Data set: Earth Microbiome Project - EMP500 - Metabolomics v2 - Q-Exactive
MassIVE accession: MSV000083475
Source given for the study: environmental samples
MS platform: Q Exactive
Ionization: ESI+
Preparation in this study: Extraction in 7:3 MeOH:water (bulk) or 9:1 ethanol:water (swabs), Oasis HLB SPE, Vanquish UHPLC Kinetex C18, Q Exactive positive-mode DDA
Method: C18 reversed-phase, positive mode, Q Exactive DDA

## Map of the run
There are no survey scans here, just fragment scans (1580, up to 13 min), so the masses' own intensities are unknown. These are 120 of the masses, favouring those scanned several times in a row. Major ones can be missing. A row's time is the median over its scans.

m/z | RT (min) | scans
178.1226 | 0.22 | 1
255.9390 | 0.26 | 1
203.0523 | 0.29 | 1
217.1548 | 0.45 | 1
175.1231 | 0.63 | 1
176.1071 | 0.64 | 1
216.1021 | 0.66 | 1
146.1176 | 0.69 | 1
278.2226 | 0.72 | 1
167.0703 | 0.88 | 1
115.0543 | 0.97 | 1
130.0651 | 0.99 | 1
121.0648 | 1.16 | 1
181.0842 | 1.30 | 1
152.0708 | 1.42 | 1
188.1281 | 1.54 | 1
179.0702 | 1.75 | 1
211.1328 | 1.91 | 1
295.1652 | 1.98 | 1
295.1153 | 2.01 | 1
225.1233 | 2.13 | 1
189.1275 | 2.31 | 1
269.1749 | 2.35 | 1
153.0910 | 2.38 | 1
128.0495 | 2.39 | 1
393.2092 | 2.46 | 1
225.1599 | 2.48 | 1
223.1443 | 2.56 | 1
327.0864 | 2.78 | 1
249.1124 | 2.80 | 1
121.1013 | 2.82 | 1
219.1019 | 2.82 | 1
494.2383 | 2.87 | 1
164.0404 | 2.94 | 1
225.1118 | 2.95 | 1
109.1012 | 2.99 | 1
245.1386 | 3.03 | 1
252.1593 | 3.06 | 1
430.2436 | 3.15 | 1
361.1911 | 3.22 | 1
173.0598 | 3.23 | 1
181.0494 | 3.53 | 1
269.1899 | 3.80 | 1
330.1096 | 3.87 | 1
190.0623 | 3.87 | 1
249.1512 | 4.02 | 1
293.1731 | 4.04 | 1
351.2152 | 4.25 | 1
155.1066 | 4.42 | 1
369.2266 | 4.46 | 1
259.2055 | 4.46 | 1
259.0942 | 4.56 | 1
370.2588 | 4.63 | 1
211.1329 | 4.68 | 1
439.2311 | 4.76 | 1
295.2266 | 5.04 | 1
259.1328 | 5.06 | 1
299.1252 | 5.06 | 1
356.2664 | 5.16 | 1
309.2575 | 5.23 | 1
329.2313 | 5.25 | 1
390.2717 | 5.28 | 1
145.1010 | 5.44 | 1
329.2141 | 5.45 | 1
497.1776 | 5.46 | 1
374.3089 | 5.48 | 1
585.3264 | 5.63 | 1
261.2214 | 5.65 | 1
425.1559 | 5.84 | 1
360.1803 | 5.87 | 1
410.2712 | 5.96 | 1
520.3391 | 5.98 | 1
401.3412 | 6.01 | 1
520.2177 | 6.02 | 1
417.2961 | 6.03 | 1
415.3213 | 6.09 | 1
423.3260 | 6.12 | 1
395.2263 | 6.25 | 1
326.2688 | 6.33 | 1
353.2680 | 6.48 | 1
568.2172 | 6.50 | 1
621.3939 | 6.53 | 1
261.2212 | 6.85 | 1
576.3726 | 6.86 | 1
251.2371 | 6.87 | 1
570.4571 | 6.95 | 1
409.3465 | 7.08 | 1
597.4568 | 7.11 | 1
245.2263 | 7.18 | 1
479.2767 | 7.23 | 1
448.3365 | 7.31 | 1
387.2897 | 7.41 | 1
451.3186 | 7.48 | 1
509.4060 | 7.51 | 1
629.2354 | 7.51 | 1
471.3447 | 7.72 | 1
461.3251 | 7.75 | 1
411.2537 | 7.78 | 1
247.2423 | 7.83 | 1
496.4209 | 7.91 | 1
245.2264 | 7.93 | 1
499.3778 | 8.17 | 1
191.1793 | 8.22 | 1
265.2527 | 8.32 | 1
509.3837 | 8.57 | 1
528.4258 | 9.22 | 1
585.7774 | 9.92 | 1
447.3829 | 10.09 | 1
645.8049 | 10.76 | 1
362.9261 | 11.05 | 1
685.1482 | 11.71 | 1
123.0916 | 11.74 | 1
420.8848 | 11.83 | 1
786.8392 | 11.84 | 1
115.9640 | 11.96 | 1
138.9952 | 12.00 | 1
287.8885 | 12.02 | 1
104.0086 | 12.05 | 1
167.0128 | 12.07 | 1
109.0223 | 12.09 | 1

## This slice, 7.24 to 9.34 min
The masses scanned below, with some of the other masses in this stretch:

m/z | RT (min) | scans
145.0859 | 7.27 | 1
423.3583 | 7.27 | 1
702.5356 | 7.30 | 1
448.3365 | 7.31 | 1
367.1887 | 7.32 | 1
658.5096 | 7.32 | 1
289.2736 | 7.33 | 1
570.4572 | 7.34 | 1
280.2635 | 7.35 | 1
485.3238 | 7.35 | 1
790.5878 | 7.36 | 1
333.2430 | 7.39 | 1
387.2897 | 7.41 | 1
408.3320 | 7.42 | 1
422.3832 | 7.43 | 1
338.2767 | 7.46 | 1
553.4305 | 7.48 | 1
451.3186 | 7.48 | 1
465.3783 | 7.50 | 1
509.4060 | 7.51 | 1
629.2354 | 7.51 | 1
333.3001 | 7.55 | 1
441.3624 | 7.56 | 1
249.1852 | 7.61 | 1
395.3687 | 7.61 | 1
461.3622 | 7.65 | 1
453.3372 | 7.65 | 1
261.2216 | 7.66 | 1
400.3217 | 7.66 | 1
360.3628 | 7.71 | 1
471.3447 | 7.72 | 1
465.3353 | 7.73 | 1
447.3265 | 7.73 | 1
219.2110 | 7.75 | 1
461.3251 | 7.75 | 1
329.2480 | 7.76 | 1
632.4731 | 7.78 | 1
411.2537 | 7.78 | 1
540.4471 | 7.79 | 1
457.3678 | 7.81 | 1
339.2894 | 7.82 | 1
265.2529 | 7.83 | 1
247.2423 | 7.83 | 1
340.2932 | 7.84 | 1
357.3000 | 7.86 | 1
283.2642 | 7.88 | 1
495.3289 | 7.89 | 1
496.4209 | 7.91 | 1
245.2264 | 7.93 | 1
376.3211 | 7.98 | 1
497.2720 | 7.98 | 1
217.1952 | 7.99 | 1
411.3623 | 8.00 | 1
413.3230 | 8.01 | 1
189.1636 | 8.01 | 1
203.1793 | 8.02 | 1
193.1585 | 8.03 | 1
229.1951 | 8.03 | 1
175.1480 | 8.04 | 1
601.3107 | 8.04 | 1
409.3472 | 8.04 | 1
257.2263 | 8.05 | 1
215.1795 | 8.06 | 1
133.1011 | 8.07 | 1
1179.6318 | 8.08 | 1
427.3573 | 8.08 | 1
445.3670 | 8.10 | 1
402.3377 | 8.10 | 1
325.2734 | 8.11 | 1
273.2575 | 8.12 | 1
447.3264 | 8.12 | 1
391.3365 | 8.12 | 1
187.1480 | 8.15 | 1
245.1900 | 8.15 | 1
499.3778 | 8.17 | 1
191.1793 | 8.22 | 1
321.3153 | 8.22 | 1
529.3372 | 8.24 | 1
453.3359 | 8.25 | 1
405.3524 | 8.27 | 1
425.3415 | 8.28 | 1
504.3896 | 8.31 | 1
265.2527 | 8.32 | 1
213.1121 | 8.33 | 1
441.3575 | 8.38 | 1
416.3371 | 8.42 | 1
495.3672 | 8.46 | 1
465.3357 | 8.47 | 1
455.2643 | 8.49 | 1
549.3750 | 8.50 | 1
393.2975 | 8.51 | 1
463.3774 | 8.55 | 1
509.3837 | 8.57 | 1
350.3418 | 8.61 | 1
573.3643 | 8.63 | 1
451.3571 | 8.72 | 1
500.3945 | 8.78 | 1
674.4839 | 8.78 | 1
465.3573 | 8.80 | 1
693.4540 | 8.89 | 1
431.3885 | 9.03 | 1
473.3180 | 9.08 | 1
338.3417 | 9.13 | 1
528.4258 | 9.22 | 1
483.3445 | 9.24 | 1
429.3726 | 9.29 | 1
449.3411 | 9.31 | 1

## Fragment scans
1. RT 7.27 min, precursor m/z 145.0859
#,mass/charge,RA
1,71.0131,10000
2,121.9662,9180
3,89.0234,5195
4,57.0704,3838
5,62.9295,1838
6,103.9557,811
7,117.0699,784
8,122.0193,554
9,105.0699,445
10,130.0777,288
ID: Likely formula C7H12O3 ([M+H]+, ion C7H13O3+). Estimated probability 0.99.
Peak formulas, by exact mass: 57.0704 C4H9+ (loss of C3H4O3) | 71.0131 C3H3O2+ (loss of C4H10O) | 89.0234 C3H5O3+ (loss of C4H8)
Structure candidates for C7H12O3 [M+H]+, most likely first: 0.42 butyl 3-oxopropanoate, CCCCOC(=O)CC=O | 0.58 other

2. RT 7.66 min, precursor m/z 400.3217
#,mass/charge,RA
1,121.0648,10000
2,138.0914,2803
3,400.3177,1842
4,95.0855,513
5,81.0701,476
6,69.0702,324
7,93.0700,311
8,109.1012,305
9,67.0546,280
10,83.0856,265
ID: C26H41NO2, seen as [M+H]+: FA 18:2 amide of tyramine. Alternative with the same formula: *NCc1cccc(OC)c1 with * = one 18:2 acyl chain. Compound class: N-acyl amide.
Peak formulas, by exact mass: 81.0701 C6H9+ | 83.0856 C6H11+ | 93.0700 C7H9+ | 95.0855 C7H11+ | 109.1012 C8H13+ | 121.0648 C8H9O+ | 138.0914 C8H12NO+ | 400.3177 C26H42NO2+ precursor

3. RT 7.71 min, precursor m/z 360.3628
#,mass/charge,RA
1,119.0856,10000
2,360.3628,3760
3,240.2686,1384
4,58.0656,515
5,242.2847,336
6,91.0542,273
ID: The ion is C25H46N+. Estimated probability 1.00. Class: Benzene and substituted derivatives.
Peak formulas, by exact mass: 58.0656 C3H8N+ | 119.0856 C9H11+ | 240.2686 C16H34N+ | 360.3628 C25H46N+ precursor

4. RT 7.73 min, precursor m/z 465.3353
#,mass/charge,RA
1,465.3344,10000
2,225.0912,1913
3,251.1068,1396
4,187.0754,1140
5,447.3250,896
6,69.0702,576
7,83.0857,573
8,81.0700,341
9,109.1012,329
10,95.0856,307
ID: The ion is best explained as C31H45O3+.
Peak formulas, by exact mass: 69.0702 C5H9+ | 81.0700 C6H9+ | 83.0857 C6H11+ | 95.0856 C7H11+ | 109.1012 C8H13+ | 187.0754 C12H11O2+ | 225.0912 C15H13O2+ | 251.1068 C17H15O2+ | 447.3250 C31H43O2+ (loss of H2O) | 465.3344 C31H45O3+ precursor

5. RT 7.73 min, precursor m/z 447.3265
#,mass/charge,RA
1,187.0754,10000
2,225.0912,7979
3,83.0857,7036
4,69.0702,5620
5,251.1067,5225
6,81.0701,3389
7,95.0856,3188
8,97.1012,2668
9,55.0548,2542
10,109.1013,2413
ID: The ion is C31H43O2+. Estimated probability 0.97.
Peak formulas, by exact mass: 55.0548 C4H7+ | 69.0702 C5H9+ | 81.0701 C6H9+ | 83.0857 C6H11+ | 95.0856 C7H11+ | 97.1012 C7H13+ | 109.1013 C8H13+ | 187.0754 C12H11O2+ | 225.0912 C15H13O2+ | 251.1067 C17H15O2+

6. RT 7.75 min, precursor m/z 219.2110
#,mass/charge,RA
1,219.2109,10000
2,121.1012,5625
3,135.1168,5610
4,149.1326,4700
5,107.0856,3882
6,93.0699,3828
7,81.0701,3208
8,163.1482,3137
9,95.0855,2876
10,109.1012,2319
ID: The ion is C16H27+. Estimated probability 1.00.
Peak formulas, by exact mass: 81.0701 C6H9+ | 93.0699 C7H9+ | 95.0855 C7H11+ | 107.0856 C8H11+ | 109.1012 C8H13+ | 121.1012 C9H13+ (loss of C7H14) | 135.1168 C10H15+ (loss of C6H12) | 149.1326 C11H17+ (loss of C5H10) | 163.1482 C12H19+ (loss of C4H8) | 219.2109 C16H27+ precursor

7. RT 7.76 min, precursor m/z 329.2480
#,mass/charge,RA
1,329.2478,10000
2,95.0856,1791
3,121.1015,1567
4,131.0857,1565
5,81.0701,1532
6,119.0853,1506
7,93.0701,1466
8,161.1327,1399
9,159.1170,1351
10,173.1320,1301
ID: The ion is C22H33O2+. Estimated probability 1.00.
Peak formulas, by exact mass: 81.0701 C6H9+ | 93.0701 C7H9+ | 95.0856 C7H11+ | 119.0853 C9H11+ | 121.1015 C9H13+ | 131.0857 C10H11+ | 159.1170 C12H15+ | 161.1327 C12H17+ | 173.1320 C13H17+ | 329.2478 C22H33O2+ precursor

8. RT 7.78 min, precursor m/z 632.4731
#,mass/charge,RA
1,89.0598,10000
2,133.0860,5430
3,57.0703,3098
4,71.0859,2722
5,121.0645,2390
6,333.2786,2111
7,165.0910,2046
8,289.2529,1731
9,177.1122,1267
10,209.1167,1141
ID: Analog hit: Nonoxynol-9 | CCCCCCCCCc1ccc(OCCOCCOCCOCCOCCOCCOCCOCCOCCO)cc1 | [M+NH4]+ | delta -1.9793 | +CH2 -O. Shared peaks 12, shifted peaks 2. That gives C34H62O9 ([M+NH4]+). The formula is firmer than the structure.
Peak formulas, by exact mass: 57.0703 C4H9+ | 71.0859 C5H11+ | 121.0645 C8H9O+ | 165.0910 C10H13O2+ | 209.1167 C12H17O3+ | 289.2529 C20H33O+ | 333.2786 C22H37O2+

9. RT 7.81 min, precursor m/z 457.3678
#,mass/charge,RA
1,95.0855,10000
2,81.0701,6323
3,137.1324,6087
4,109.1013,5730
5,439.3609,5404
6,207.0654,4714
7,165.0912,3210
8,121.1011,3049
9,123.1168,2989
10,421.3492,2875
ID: Likely formula C30H48O3 ([M+H]+, ion C30H49O3+). Estimated probability 0.94.
Peak formulas, by exact mass: 81.0701 C6H9+ | 95.0855 C7H11+ | 109.1013 C8H13+ | 121.1011 C9H13+ | 123.1168 C9H15+ | 137.1324 C10H17+ | 165.0912 C10H13O2+
Structure candidates for C30H48O3 [M+H]+, most likely first: 0.28 Betulinic Acid, C=C(C)C1CCC2(C(=O)O)CCC3(C)C(CCC4C5(C)CCC(O)C(C)(C)C5CCC43C)C12 | 0.13 CC1CCC2(C)CCC3(C(=O)O)C(=CCC4C5(C)CCC(O)C(C)(C)C5CCC43C)C2C1C | 0.04 CC1OC(=O)C=CC2C3(C)CCC4(C)C5CC(C)(C)CCC5(C)CCC4(C)C3CCC12CO | 0.03 Oleanolic acid, CC1(C)CCC2(C(=O)O)CCC3(C)C(=CCC4C5(C)CCC(O)C(C)(C)C5CCC43C)C2C1 | 0.52 other

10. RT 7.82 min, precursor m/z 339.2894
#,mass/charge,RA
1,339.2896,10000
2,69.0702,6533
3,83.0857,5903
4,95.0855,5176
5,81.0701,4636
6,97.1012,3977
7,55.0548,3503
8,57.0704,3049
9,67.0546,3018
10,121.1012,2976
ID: The ion is C21H39O3+. Estimated probability 1.00. Class: Glycerolipids.
Peak formulas, by exact mass: 55.0548 C4H7+ | 57.0704 C4H9+ | 67.0546 C5H7+ | 69.0702 C5H9+ | 81.0701 C6H9+ | 83.0857 C6H11+ | 95.0855 C7H11+ | 97.1012 C7H13+ | 121.1012 C9H13+ | 339.2896 C21H39O3+ precursor

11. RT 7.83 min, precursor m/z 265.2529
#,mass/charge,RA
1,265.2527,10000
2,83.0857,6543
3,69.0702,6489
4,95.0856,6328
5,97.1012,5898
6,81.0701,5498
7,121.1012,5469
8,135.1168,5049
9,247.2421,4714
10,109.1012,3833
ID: The ion is C18H33O+. Estimated probability 1.00.
Peak formulas, by exact mass: 69.0702 C5H9+ | 81.0701 C6H9+ | 83.0857 C6H11+ | 95.0856 C7H11+ | 97.1012 C7H13+ | 109.1012 C8H13+ | 121.1012 C9H13+ | 135.1168 C10H15+ | 247.2421 C18H31+ (loss of H2O) | 265.2527 C18H33O+ precursor

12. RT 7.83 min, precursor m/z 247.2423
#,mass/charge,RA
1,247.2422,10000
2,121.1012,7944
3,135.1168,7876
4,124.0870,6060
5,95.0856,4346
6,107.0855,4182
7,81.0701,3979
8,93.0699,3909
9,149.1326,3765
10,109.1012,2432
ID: The ion is C18H31+. Estimated probability 1.00.
Peak formulas, by exact mass: 81.0701 C6H9+ | 93.0699 C7H9+ | 95.0856 C7H11+ | 107.0855 C8H11+ | 109.1012 C8H13+ | 121.1012 C9H13+ | 135.1168 C10H15+ | 149.1326 C11H17+ (loss of C7H14) | 247.2422 C18H31+ precursor

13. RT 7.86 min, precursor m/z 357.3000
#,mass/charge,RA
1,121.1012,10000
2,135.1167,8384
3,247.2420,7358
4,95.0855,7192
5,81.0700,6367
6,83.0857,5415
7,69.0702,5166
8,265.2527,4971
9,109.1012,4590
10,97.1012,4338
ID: Lipid MG 18:1 (C21H40O4, [M+H]+); chains and positions are not fixed. Estimated probability 0.97.
Peak formulas, by exact mass: 69.0702 C5H9+ | 81.0700 C6H9+ | 83.0857 C6H11+ | 95.0855 C7H11+ | 97.1012 C7H13+ | 109.1012 C8H13+ | 121.1012 C9H13+ | 135.1167 C10H15+ | 247.2420 C18H31+ | 265.2527 C18H33O+ (loss of C3H8O3)

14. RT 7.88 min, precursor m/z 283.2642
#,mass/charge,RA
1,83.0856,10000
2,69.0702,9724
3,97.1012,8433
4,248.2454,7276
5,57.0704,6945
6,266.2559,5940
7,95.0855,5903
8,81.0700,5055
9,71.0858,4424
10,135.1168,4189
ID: The ion is C18H35O2+. Estimated probability 1.00.
Peak formulas, by exact mass: 57.0704 C4H9+ | 69.0702 C5H9+ | 71.0858 C5H11+ | 81.0700 C6H9+ | 83.0856 C6H11+ | 95.0855 C7H11+ | 97.1012 C7H13+ | 135.1168 C10H15+

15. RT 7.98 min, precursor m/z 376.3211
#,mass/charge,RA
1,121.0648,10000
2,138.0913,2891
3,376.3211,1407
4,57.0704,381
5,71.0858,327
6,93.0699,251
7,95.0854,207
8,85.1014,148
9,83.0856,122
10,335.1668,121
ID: Level 2: C24H41NO2 | [M+H]+ | CCCCCCCCCCCCCCCC(=O)NCCc1ccc(O)cc1 The isomer N-(3-Methoxybenzyl)palmitamide fits about as well.
Peak formulas, by exact mass: 57.0704 C4H9+ | 71.0858 C5H11+ | 85.1014 C6H13+ | 93.0699 C7H9+ | 95.0854 C7H11+ | 121.0648 C8H9O+ | 138.0913 C8H12NO+ | 376.3211 C24H42NO2+ precursor

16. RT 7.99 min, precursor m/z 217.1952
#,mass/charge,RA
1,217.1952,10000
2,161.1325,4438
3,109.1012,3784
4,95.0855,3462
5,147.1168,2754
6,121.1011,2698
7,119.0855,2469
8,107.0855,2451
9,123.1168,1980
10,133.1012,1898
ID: The ion is C16H25+. Estimated probability 1.00.
Peak formulas, by exact mass: 95.0855 C7H11+ | 107.0855 C8H11+ | 109.1012 C8H13+ | 119.0855 C9H11+ (loss of C7H14) | 121.1011 C9H13+ (loss of C7H12) | 123.1168 C9H15+ (loss of C7H10) | 133.1012 C10H13+ (loss of C6H12) | 147.1168 C11H15+ (loss of C5H10) | 161.1325 C12H17+ (loss of C4H8) | 217.1952 C16H25+ precursor

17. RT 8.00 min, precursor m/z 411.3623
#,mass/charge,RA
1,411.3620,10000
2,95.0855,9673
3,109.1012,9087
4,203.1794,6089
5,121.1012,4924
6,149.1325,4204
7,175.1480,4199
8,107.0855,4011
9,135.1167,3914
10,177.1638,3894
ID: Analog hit: Beta-Boswellic acid | CC1CCC2(C)CCC3(C)C(=CCC4C5(C)CCC(O)C(C)(C(=O)O)C5CCC43C)C2C1C | [M+H-H2O]+ | delta -27.9949 | -CO. 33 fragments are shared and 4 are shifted. That gives C29H47O+. The formula is firmer than the structure.
Peak formulas, by exact mass: 95.0855 C7H11+ | 107.0855 C8H11+ | 109.1012 C8H13+ | 121.1012 C9H13+ | 135.1167 C10H15+ | 149.1325 C11H17+ | 175.1480 C13H19+ | 177.1638 C13H21+ | 203.1794 C15H23+ | 411.3620 C29H47O+ precursor

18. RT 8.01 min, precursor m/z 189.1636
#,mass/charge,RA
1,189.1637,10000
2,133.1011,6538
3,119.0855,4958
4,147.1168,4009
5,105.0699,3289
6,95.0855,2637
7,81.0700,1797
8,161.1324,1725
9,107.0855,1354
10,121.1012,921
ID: The ion is C14H21+. Estimated probability 1.00.
Peak formulas, by exact mass: 81.0700 C6H9+ | 95.0855 C7H11+ (loss of C7H10) | 105.0699 C8H9+ (loss of C6H12) | 107.0855 C8H11+ (loss of C6H10) | 119.0855 C9H11+ (loss of C5H10) | 121.1012 C9H13+ (loss of C5H8) | 133.1011 C10H13+ (loss of C4H8) | 147.1168 C11H15+ (loss of C3H6) | 161.1324 C12H17+ (loss of C2H4) | 189.1637 C14H21+ precursor

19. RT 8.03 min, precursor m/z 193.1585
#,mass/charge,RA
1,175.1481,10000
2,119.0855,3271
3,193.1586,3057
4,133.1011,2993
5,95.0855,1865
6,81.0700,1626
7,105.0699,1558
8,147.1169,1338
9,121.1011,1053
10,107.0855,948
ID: The ion is C13H21O+. Estimated probability 1.00.
Peak formulas, by exact mass: 81.0700 C6H9+ | 95.0855 C7H11+ (loss of C6H10O) | 105.0699 C8H9+ (loss of C5H12O) | 107.0855 C8H11+ (loss of C5H10O) | 119.0855 C9H11+ (loss of C4H10O) | 121.1011 C9H13+ (loss of C4H8O) | 133.1011 C10H13+ (loss of C3H8O) | 147.1169 C11H15+ (loss of C2H6O) | 175.1481 C13H19+ (loss of H2O) | 193.1586 C13H21O+ precursor

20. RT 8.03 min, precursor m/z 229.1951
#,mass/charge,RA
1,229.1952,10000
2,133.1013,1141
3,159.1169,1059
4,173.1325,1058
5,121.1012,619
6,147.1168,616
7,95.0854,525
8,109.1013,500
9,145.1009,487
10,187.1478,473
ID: The ion is C17H25+. Estimated probability 0.99.
Peak formulas, by exact mass: 95.0854 C7H11+ | 109.1013 C8H13+ | 121.1012 C9H13+ | 133.1013 C10H13+ (loss of C7H12) | 145.1009 C11H13+ (loss of C6H12) | 147.1168 C11H15+ (loss of C6H10) | 159.1169 C12H15+ (loss of C5H10) | 173.1325 C13H17+ (loss of C4H8) | 187.1478 C14H19+ (loss of C3H6) | 229.1952 C17H25+ precursor

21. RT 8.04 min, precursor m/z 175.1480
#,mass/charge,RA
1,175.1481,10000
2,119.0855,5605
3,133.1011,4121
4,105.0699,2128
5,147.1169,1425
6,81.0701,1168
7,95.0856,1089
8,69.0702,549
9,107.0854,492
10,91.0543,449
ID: The ion is C13H19+. Estimated probability 1.00.
Peak formulas, by exact mass: 69.0702 C5H9+ | 81.0701 C6H9+ (loss of C7H10) | 91.0543 C7H7+ (loss of C6H12) | 95.0856 C7H11+ (loss of C6H8) | 105.0699 C8H9+ (loss of C5H10) | 107.0854 C8H11+ (loss of C5H8) | 119.0855 C9H11+ (loss of C4H8) | 133.1011 C10H13+ (loss of C3H6) | 147.1169 C11H15+ (loss of C2H4) | 175.1481 C13H19+ precursor

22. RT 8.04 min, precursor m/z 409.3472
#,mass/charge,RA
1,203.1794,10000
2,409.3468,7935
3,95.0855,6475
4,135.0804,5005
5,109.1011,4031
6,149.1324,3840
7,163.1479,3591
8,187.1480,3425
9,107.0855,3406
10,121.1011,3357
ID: The ion is C29H45O+. Estimated probability 0.99.
Peak formulas, by exact mass: 95.0855 C7H11+ | 107.0855 C8H11+ | 109.1011 C8H13+ | 121.1011 C9H13+ | 135.0804 C9H11O+ | 149.1324 C11H17+ | 163.1479 C12H19+ | 187.1480 C14H19+ | 203.1794 C15H23+ | 409.3468 C29H45O+ precursor
Structure candidates for C29H44O [M+H]+, most likely first: 0.10 24-Norursa-3,12-dien-11-one, CC1=CCCC2(C)C1CCC1(C)C2C(=O)C=C2C3C(C)C(C)CCC3(C)CCC21C | 0.03 CC1(C)CCC2=C(C1)C1=CCC3C4(C)CCC(=O)C(C)(C)C4CCC3(C)C1(C)CC2 (in silico) | 0.87 other

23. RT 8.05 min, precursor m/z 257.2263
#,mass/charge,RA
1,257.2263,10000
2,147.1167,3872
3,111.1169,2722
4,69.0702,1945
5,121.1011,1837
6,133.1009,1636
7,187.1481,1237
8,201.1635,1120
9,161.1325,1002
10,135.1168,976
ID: The ion is C19H29+. Estimated probability 1.00.
Peak formulas, by exact mass: 69.0702 C5H9+ | 111.1169 C8H15+ | 121.1011 C9H13+ | 133.1009 C10H13+ | 135.1168 C10H15+ | 147.1167 C11H15+ | 161.1325 C12H17+ (loss of C7H12) | 187.1481 C14H19+ (loss of C5H10) | 201.1635 C15H21+ (loss of C4H8) | 257.2263 C19H29+ precursor

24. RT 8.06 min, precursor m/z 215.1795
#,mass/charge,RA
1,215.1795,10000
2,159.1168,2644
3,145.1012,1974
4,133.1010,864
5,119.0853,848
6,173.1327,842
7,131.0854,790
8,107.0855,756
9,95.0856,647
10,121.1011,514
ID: The ion is C16H23+. Estimated probability 1.00.
Peak formulas, by exact mass: 95.0856 C7H11+ | 107.0855 C8H11+ | 119.0853 C9H11+ (loss of C7H12) | 121.1011 C9H13+ (loss of C7H10) | 131.0854 C10H11+ (loss of C6H12) | 133.1010 C10H13+ (loss of C6H10) | 145.1012 C11H13+ (loss of C5H10) | 159.1168 C12H15+ (loss of C4H8) | 173.1327 C13H17+ (loss of C3H6) | 215.1795 C16H23+ precursor

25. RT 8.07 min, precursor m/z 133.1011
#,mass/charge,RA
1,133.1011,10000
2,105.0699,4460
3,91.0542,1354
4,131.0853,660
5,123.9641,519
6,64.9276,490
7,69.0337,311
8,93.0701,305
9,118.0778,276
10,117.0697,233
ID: The ion is C10H13+. Estimated probability 1.00.
Peak formulas, by exact mass: 91.0542 C7H7+ (loss of C3H6) | 93.0701 C7H9+ (loss of C3H4) | 105.0699 C8H9+ (loss of C2H4) | 117.0697 C9H9+ (loss of CH4) | 133.1011 C10H13+ precursor

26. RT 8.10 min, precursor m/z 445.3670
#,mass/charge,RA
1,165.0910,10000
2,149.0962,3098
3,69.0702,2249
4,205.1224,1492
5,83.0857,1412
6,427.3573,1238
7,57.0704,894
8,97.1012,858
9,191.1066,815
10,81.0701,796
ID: The ion is C29H49O3+. Estimated probability 1.00. Class: Prenol lipids.
Peak formulas, by exact mass: 57.0704 C4H9+ | 69.0702 C5H9+ | 81.0701 C6H9+ | 83.0857 C6H11+ | 97.1012 C7H13+ | 149.0962 C10H13O+ | 165.0910 C10H13O2+ | 191.1066 C12H15O2+ | 205.1224 C13H17O2+ | 427.3573 C29H47O2+ (loss of H2O)

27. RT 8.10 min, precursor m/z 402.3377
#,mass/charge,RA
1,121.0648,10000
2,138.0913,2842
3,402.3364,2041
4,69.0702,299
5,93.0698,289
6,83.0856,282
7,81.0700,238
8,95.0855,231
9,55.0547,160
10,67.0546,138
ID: Likely formula C26H43NO2 ([M+H]+, ion C26H44NO2+). Estimated probability 0.94.
Peak formulas, by exact mass: 121.0648 C8H9O+ | 138.0913 C8H12NO+ | 402.3364 C26H44NO2+ precursor

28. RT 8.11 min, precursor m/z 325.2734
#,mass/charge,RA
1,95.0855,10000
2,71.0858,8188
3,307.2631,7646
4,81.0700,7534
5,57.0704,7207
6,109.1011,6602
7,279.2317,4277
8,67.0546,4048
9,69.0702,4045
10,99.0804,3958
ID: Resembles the [M+H-H2O]+ spectrum of 8-hydroxy-8-(3-octyloxiran-2-yl)octanoic acid (CCCCCCCCC1OC1C(O)CCCCCCC(=O)O, m/z 297.2424); the precursor differs by +C2H4. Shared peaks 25, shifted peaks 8. That gives C20H37O3+. Probably C2H4 more (chain two carbons longer, or two methyls); the site is not known. The scaffold is a hypothesis.
Peak formulas, by exact mass: 57.0704 C4H9+ | 67.0546 C5H7+ | 69.0702 C5H9+ | 71.0858 C5H11+ | 81.0700 C6H9+ | 95.0855 C7H11+ | 109.1011 C8H13+ | 279.2317 C18H31O2+ (loss of C2H6O) | 307.2631 C20H35O2+ (loss of H2O)

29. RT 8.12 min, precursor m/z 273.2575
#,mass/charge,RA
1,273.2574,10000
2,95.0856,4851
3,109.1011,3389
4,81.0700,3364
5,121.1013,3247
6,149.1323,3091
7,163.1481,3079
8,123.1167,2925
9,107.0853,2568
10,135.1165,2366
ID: The ion is C20H33+. Estimated probability 1.00.
Peak formulas, by exact mass: 81.0700 C6H9+ | 95.0856 C7H11+ | 107.0853 C8H11+ | 109.1011 C8H13+ | 121.1013 C9H13+ | 123.1167 C9H15+ | 135.1165 C10H15+ | 149.1323 C11H17+ | 163.1481 C12H19+ | 273.2574 C20H33+ precursor

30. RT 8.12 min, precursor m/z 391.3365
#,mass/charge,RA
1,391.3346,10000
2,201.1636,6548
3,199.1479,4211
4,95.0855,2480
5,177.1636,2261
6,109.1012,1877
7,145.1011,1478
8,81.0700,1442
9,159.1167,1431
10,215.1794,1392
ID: The ion is C29H43+. This ion alone may not settle the call. Estimated probability 0.93.
Peak formulas, by exact mass: 81.0700 C6H9+ | 95.0855 C7H11+ | 109.1012 C8H13+ | 145.1011 C11H13+ | 159.1167 C12H15+ | 177.1636 C13H21+ | 199.1479 C15H19+ | 201.1636 C15H21+ | 215.1794 C16H23+ | 391.3346 C29H43+ precursor

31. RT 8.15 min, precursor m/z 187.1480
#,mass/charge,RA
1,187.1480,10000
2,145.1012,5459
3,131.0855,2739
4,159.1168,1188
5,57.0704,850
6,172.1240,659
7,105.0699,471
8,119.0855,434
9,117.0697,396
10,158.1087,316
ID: The ion is C14H19+. Estimated probability 1.00.
Peak formulas, by exact mass: 57.0704 C4H9+ | 105.0699 C8H9+ (loss of C6H10) | 117.0697 C9H9+ (loss of C5H10) | 119.0855 C9H11+ (loss of C5H8) | 131.0855 C10H11+ (loss of C4H8) | 145.1012 C11H13+ (loss of C3H6) | 159.1168 C12H15+ (loss of C2H4) | 172.1240 C13H16+• | 187.1480 C14H19+ precursor

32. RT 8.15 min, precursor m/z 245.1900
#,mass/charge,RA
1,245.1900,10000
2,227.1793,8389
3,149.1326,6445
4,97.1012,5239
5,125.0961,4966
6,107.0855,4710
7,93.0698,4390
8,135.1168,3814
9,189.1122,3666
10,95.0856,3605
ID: The ion is C17H25O+. Estimated probability 1.00.
Peak formulas, by exact mass: 93.0698 C7H9+ | 95.0856 C7H11+ | 97.1012 C7H13+ | 107.0855 C8H11+ | 125.0961 C8H13O+ | 135.1168 C10H15+ | 149.1326 C11H17+ (loss of C6H8O) | 227.1793 C17H23+ (loss of H2O) | 245.1900 C17H25O+ precursor

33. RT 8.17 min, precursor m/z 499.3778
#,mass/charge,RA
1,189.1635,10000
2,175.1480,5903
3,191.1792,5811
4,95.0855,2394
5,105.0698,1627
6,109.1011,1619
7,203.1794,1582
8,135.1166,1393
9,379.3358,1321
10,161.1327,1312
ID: The ion is C32H51O4+. Estimated probability 1.00. Class: Prenol lipids.
Peak formulas, by exact mass: 95.0855 C7H11+ | 105.0698 C8H9+ | 109.1011 C8H13+ | 135.1166 C10H15+ | 161.1327 C12H17+ | 175.1480 C13H19+ | 189.1635 C14H21+ | 191.1792 C14H23+ | 203.1794 C15H23+ | 379.3358 C28H43+

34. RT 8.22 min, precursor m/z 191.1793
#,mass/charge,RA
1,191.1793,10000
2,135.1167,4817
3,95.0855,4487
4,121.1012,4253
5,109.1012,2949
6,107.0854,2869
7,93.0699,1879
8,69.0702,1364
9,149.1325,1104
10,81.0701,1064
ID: The ion is C14H23+. Estimated probability 1.00.
Peak formulas, by exact mass: 69.0702 C5H9+ | 81.0701 C6H9+ | 93.0699 C7H9+ (loss of C7H14) | 95.0855 C7H11+ (loss of C7H12) | 107.0854 C8H11+ (loss of C6H12) | 109.1012 C8H13+ (loss of C6H10) | 121.1012 C9H13+ (loss of C5H10) | 135.1167 C10H15+ (loss of C4H8) | 149.1325 C11H17+ (loss of C3H6) | 191.1793 C14H23+ precursor

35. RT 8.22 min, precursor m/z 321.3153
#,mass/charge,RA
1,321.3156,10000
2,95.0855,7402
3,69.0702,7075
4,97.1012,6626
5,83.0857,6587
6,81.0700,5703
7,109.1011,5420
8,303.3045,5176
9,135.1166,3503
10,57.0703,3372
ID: The ion is C22H41O+. Estimated probability 1.00. Class: Fatty Acyls.
Peak formulas, by exact mass: 57.0703 C4H9+ | 69.0702 C5H9+ | 81.0700 C6H9+ | 83.0857 C6H11+ | 95.0855 C7H11+ | 97.1012 C7H13+ | 109.1011 C8H13+ | 135.1166 C10H15+ | 303.3045 C22H39+ (loss of H2O) | 321.3156 C22H41O+ precursor

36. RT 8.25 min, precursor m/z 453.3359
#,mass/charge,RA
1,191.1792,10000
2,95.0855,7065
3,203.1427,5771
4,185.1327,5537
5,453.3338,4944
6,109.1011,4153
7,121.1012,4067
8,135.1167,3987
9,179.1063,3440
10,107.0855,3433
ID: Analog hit: Ursolic acid | CC1CCC2(C(=O)O)CCC3(C)C(=CCC4C5(C)CCC(O)C(C)(C)C5CCC43C)C2C1C | [M+H-H2O]+ | delta +13.9793 | +O -H2. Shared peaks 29, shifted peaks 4. Ion formula C30H45O3+. Treat the relationship as a lead only.
Peak formulas, by exact mass: 95.0855 C7H11+ | 107.0855 C8H11+ | 109.1011 C8H13+ | 121.1012 C9H13+ | 135.1167 C10H15+ | 191.1792 C14H23+ | 203.1427 C14H19O+ | 453.3338 C30H45O3+ precursor

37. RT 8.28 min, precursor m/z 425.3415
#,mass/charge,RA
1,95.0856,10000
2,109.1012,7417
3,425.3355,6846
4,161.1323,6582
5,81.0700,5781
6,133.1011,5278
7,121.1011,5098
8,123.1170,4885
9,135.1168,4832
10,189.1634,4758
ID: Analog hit: Ursolic acid | CC1CCC2(C(=O)O)CCC3(C)C(=CCC4C5(C)CCC(O)C(C)(C)C5CCC43C)C2C1C | [M+H-H2O]+ | delta -14.0157 | -CH2. (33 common, 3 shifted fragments) That gives C29H45O2+. The formula is firmer than the structure.
Peak formulas, by exact mass: 81.0700 C6H9+ | 95.0856 C7H11+ | 109.1012 C8H13+ | 121.1011 C9H13+ | 123.1170 C9H15+ | 133.1011 C10H13+ | 135.1168 C10H15+ | 161.1323 C12H17+ | 189.1634 C14H21+

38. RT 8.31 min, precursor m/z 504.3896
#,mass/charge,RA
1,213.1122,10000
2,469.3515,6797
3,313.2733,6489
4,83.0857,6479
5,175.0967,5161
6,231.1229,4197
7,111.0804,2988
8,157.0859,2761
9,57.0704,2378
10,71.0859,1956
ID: Likely formula C27H50O7 ([M+NH4]+, ion C27H54NO7+). Estimated probability 0.99. Class: Glycerolipids.
Peak formulas, by exact mass: 57.0704 C4H9+ | 71.0859 C5H11+ | 83.0857 C6H11+ | 111.0804 C7H11O+ | 157.0859 C8H13O3+ | 175.0967 C8H15O4+ | 213.1122 C11H17O4+ | 231.1229 C11H19O5+ | 313.2733 C19H37O3+ | 469.3515 C27H49O6+ (loss of H2O + NH3)

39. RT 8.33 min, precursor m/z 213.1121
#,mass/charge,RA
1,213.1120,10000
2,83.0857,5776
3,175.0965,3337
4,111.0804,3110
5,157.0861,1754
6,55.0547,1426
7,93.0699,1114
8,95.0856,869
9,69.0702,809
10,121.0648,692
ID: The ion is C11H17O4+. Estimated probability 0.99.
Peak formulas, by exact mass: 55.0547 C4H7+ | 69.0702 C5H9+ | 83.0857 C6H11+ | 93.0699 C7H9+ | 95.0856 C7H11+ | 111.0804 C7H11O+ | 121.0648 C8H9O+ (loss of C3H8O3) | 157.0861 C8H13O3+ (loss of C3H4O) | 175.0965 C8H15O4+ (loss of C3H2) | 213.1120 C11H17O4+ precursor
Structure candidates, most likely first: 0.26 8-oxo-8-prop-2-ynoxyoctanoic acid, C#CCOC(=O)CCCCCCC(=O)O as [M+H]+ | 0.12 8-(oxiran-2-ylmethoxy)-8-oxooctanoic acid, O=C(O)CCCCCCC(=O)OCC1CO1 as [M+H-H2O]+ | 0.62 other

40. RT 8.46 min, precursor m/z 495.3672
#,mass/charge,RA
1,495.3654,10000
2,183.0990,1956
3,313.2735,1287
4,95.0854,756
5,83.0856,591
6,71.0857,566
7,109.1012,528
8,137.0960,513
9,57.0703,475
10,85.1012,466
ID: Best ion formula, uncertain: C29H51O6+. This ion alone may not settle the call. Estimated probability 0.52.
Peak formulas, by exact mass: 57.0703 C4H9+ | 71.0857 C5H11+ | 83.0856 C6H11+ | 85.1012 C6H13+ | 95.0854 C7H11+ | 109.1012 C8H13+ | 137.0960 C9H13O+ | 313.2735 C19H37O3+ | 495.3654 C29H51O6+ precursor

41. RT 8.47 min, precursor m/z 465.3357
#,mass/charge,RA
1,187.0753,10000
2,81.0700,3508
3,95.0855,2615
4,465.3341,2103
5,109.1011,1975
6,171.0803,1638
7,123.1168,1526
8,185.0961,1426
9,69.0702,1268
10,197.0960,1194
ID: The ion is C29H46NaO3+. This ion alone may not settle the call. Estimated probability 0.91.
Peak formulas, by exact mass: 69.0702 C5H9+ | 81.0700 C6H9+ | 95.0855 C7H11+ | 109.1011 C8H13+ | 123.1168 C9H15+ | 171.0803 C12H11O+ | 185.0961 C13H13O+ | 187.0753 C12H11O2+ | 197.0960 C14H13O+ | 465.3341 C29H46NaO3+ precursor

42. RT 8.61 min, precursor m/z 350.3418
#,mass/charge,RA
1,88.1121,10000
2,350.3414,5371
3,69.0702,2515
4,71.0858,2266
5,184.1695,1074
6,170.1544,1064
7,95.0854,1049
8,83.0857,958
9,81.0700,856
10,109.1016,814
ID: Level 3: C23H43NO | [M+H]+ | *NCCCCC with * = one 18:2 acyl chain or isomer. Double-bond position and branching are not determined.
Peak formulas, by exact mass: 69.0702 C5H9+ | 71.0858 C5H11+ | 81.0700 C6H9+ | 83.0857 C6H11+ | 88.1121 C5H14N+ | 95.0854 C7H11+ | 109.1016 C8H13+ | 170.1544 C10H20NO+ | 184.1695 C11H22NO+ | 350.3414 C23H44NO+ precursor

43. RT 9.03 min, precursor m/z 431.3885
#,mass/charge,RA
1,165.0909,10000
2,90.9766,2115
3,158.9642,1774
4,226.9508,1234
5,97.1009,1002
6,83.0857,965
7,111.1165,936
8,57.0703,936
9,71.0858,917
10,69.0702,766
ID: alpha-Tocopherol, Cc1c(C)c2c(c(C)c1O)CCC(C)(CCCC(C)CCCC(C)CCCC(C)C)O2 or a close isomer (C29H50O2, [M+H]+). Estimated probability 0.95. Class: Prenol lipids.
Peak formulas, by exact mass: 57.0703 C4H9+ | 69.0702 C5H9+ | 71.0858 C5H11+ | 83.0857 C6H11+ | 97.1009 C7H13+ | 111.1165 C8H15+ | 165.0909 C10H13O2+
Structure candidates for C29H50O2 [M+H]+, most likely first: 0.31 alpha-Tocopherol, Cc1c(C)c2c(c(C)c1O)CCC(C)(CCCC(C)CCCC(C)CCCC(C)C)O2 | 0.03 COc1cc2c(c(C)c1C)OC(C)(CCCC(C)CCCC(C)CCCC(C)C)CC2 | 0.66 other

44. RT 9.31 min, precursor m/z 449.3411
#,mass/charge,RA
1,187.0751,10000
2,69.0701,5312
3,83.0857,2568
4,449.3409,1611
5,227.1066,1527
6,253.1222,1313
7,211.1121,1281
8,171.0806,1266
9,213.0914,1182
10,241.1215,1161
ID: Best ion formula, uncertain: C31H45O2+. Estimated probability 0.88. Class: Prenol lipids.
Peak formulas, by exact mass: 69.0701 C5H9+ | 83.0857 C6H11+ | 171.0806 C12H11O+ | 187.0751 C12H11O2+ | 211.1121 C15H15O+ | 213.0914 C14H13O2+ | 227.1066 C15H15O2+ | 241.1215 C16H17O2+ | 253.1222 C17H17O2+ | 449.3409 C31H45O2+ precursor

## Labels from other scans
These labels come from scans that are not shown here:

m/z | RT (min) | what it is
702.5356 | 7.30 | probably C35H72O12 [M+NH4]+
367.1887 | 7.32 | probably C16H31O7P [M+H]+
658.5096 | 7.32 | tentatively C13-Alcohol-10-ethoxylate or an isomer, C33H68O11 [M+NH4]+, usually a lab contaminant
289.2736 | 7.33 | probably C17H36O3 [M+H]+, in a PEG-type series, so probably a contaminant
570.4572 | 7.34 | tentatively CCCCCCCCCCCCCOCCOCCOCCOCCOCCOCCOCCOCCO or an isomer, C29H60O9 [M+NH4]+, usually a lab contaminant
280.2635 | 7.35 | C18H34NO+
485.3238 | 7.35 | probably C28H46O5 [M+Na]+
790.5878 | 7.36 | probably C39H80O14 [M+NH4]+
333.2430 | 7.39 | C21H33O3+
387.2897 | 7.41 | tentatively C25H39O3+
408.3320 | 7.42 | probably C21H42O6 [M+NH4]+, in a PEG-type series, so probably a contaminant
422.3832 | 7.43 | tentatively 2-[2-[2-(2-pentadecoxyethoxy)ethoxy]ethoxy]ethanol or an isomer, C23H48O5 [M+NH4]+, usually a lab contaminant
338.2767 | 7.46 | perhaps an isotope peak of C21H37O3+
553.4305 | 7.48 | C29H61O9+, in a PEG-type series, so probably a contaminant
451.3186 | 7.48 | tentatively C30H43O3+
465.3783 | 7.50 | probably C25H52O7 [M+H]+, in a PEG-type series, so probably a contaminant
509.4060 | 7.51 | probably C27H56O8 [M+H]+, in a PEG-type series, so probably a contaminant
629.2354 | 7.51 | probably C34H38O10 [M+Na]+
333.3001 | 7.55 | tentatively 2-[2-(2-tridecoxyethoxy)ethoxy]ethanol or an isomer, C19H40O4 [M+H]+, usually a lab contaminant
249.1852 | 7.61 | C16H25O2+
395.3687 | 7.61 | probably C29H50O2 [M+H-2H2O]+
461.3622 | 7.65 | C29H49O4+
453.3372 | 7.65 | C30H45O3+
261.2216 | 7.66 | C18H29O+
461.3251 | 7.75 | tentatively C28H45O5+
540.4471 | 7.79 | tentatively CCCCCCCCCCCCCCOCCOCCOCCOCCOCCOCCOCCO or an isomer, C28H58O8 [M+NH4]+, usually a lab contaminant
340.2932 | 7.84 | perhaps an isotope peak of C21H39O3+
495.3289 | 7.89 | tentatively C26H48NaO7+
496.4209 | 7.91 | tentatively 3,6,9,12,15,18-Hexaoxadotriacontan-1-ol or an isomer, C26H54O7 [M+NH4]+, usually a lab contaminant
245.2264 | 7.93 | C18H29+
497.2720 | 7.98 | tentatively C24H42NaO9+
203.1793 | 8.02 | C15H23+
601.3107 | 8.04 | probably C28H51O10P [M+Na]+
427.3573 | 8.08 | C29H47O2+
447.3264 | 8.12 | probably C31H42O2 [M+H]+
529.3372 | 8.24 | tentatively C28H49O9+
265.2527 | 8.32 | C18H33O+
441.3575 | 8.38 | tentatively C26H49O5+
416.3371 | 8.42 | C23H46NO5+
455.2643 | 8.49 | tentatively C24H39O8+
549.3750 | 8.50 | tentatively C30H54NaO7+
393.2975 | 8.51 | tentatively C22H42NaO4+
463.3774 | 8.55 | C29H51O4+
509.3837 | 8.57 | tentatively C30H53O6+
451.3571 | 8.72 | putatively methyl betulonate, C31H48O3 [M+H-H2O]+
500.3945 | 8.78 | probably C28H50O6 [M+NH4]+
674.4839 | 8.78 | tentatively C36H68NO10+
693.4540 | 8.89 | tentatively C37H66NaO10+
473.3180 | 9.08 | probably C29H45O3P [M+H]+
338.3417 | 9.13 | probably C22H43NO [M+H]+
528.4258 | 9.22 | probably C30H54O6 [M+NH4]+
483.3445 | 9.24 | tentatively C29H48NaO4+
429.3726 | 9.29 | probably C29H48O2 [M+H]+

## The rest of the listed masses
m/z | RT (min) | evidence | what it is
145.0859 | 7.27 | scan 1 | probably C7H12O3 [M+H]+
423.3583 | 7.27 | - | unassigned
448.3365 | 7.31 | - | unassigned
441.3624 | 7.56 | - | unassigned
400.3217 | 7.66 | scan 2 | putatively FA 18:2 amide of tyramine or an isomer, C26H41NO2 [M+H]+
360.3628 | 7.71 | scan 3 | C25H46N+
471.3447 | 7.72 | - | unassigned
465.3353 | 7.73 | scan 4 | C31H45O3+
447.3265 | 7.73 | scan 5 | C31H43O2+
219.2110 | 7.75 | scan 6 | C16H27+
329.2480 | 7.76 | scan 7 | C22H33O2+
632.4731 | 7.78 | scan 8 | probably C34H62O9 [M+NH4]+
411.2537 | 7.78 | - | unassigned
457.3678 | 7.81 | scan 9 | probably C30H48O3 [M+H]+
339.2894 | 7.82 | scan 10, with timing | probably [M+H-H2O]+ of the molecule that gives 357.3000 (MG 18:1)
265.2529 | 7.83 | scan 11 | C18H33O+
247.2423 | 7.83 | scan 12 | C18H31+
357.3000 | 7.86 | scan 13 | MG 18:1, C21H40O4 [M+H]+
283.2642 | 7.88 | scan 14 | C18H35O2+
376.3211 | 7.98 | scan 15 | putatively CCCCCCCCCCCCCCCC(=O)NCCc1ccc(O)cc1 or an isomer, C24H41NO2 [M+H]+
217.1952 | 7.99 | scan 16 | C16H25+
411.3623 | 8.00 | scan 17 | C29H47O+
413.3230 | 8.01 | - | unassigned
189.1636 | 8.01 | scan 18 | C14H21+
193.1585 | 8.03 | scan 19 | C13H21O+
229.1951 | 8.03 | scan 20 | C17H25+
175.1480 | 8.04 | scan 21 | C13H19+
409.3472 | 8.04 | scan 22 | C29H45O+
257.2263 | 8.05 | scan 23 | C19H29+
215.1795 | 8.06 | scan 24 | C16H23+
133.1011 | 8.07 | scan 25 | C10H13+
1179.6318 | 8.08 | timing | probably [2M+Na]+ of the molecule that gives 601.3107 (C28H51O10P)
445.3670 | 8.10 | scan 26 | C29H49O3+
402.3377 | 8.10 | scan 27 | probably C26H43NO2 [M+H]+
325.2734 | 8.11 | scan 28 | C20H37O3+
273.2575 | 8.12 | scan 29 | C20H33+
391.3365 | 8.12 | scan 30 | probably C29H43+
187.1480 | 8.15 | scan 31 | C14H19+
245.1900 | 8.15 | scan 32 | C17H25O+
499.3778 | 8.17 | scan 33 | C32H51O4+
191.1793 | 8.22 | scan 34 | C14H23+
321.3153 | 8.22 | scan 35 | C22H41O+
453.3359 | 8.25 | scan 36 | C30H45O3+
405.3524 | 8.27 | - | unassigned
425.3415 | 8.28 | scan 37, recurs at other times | C29H45O2+ (perhaps background, or a peak's tail)
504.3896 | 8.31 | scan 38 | probably C27H50O7 [M+NH4]+
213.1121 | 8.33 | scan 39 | C11H17O4+
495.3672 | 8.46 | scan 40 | tentatively C29H51O6+
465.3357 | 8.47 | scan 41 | probably C29H46NaO3+
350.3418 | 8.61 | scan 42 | probably C23H43NO [M+H]+
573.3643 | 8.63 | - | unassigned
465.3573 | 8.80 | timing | probably [M+H-H2O]+ of the molecule that gives 500.3945 (C28H50O6)
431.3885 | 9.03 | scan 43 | alpha-Tocopherol or an isomer, C29H50O2 [M+H]+
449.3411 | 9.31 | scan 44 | tentatively C31H45O2+

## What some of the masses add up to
- At 7.86 min, 2 masses probably come from one molecule, MG 18:1 (C21H40O4): 357.3000 [M+H]+ and 339.2894 [M+H-H2O]+.
- At 8.04 min, 2 masses probably come from one molecule, C28H51O10P: 601.3107 [M+Na]+ and 1179.6318 [2M+Na]+.
- At 8.78 min, 2 masses probably come from one molecule, C28H50O6: 500.3945 [M+NH4]+ and 465.3573 [M+H-H2O]+.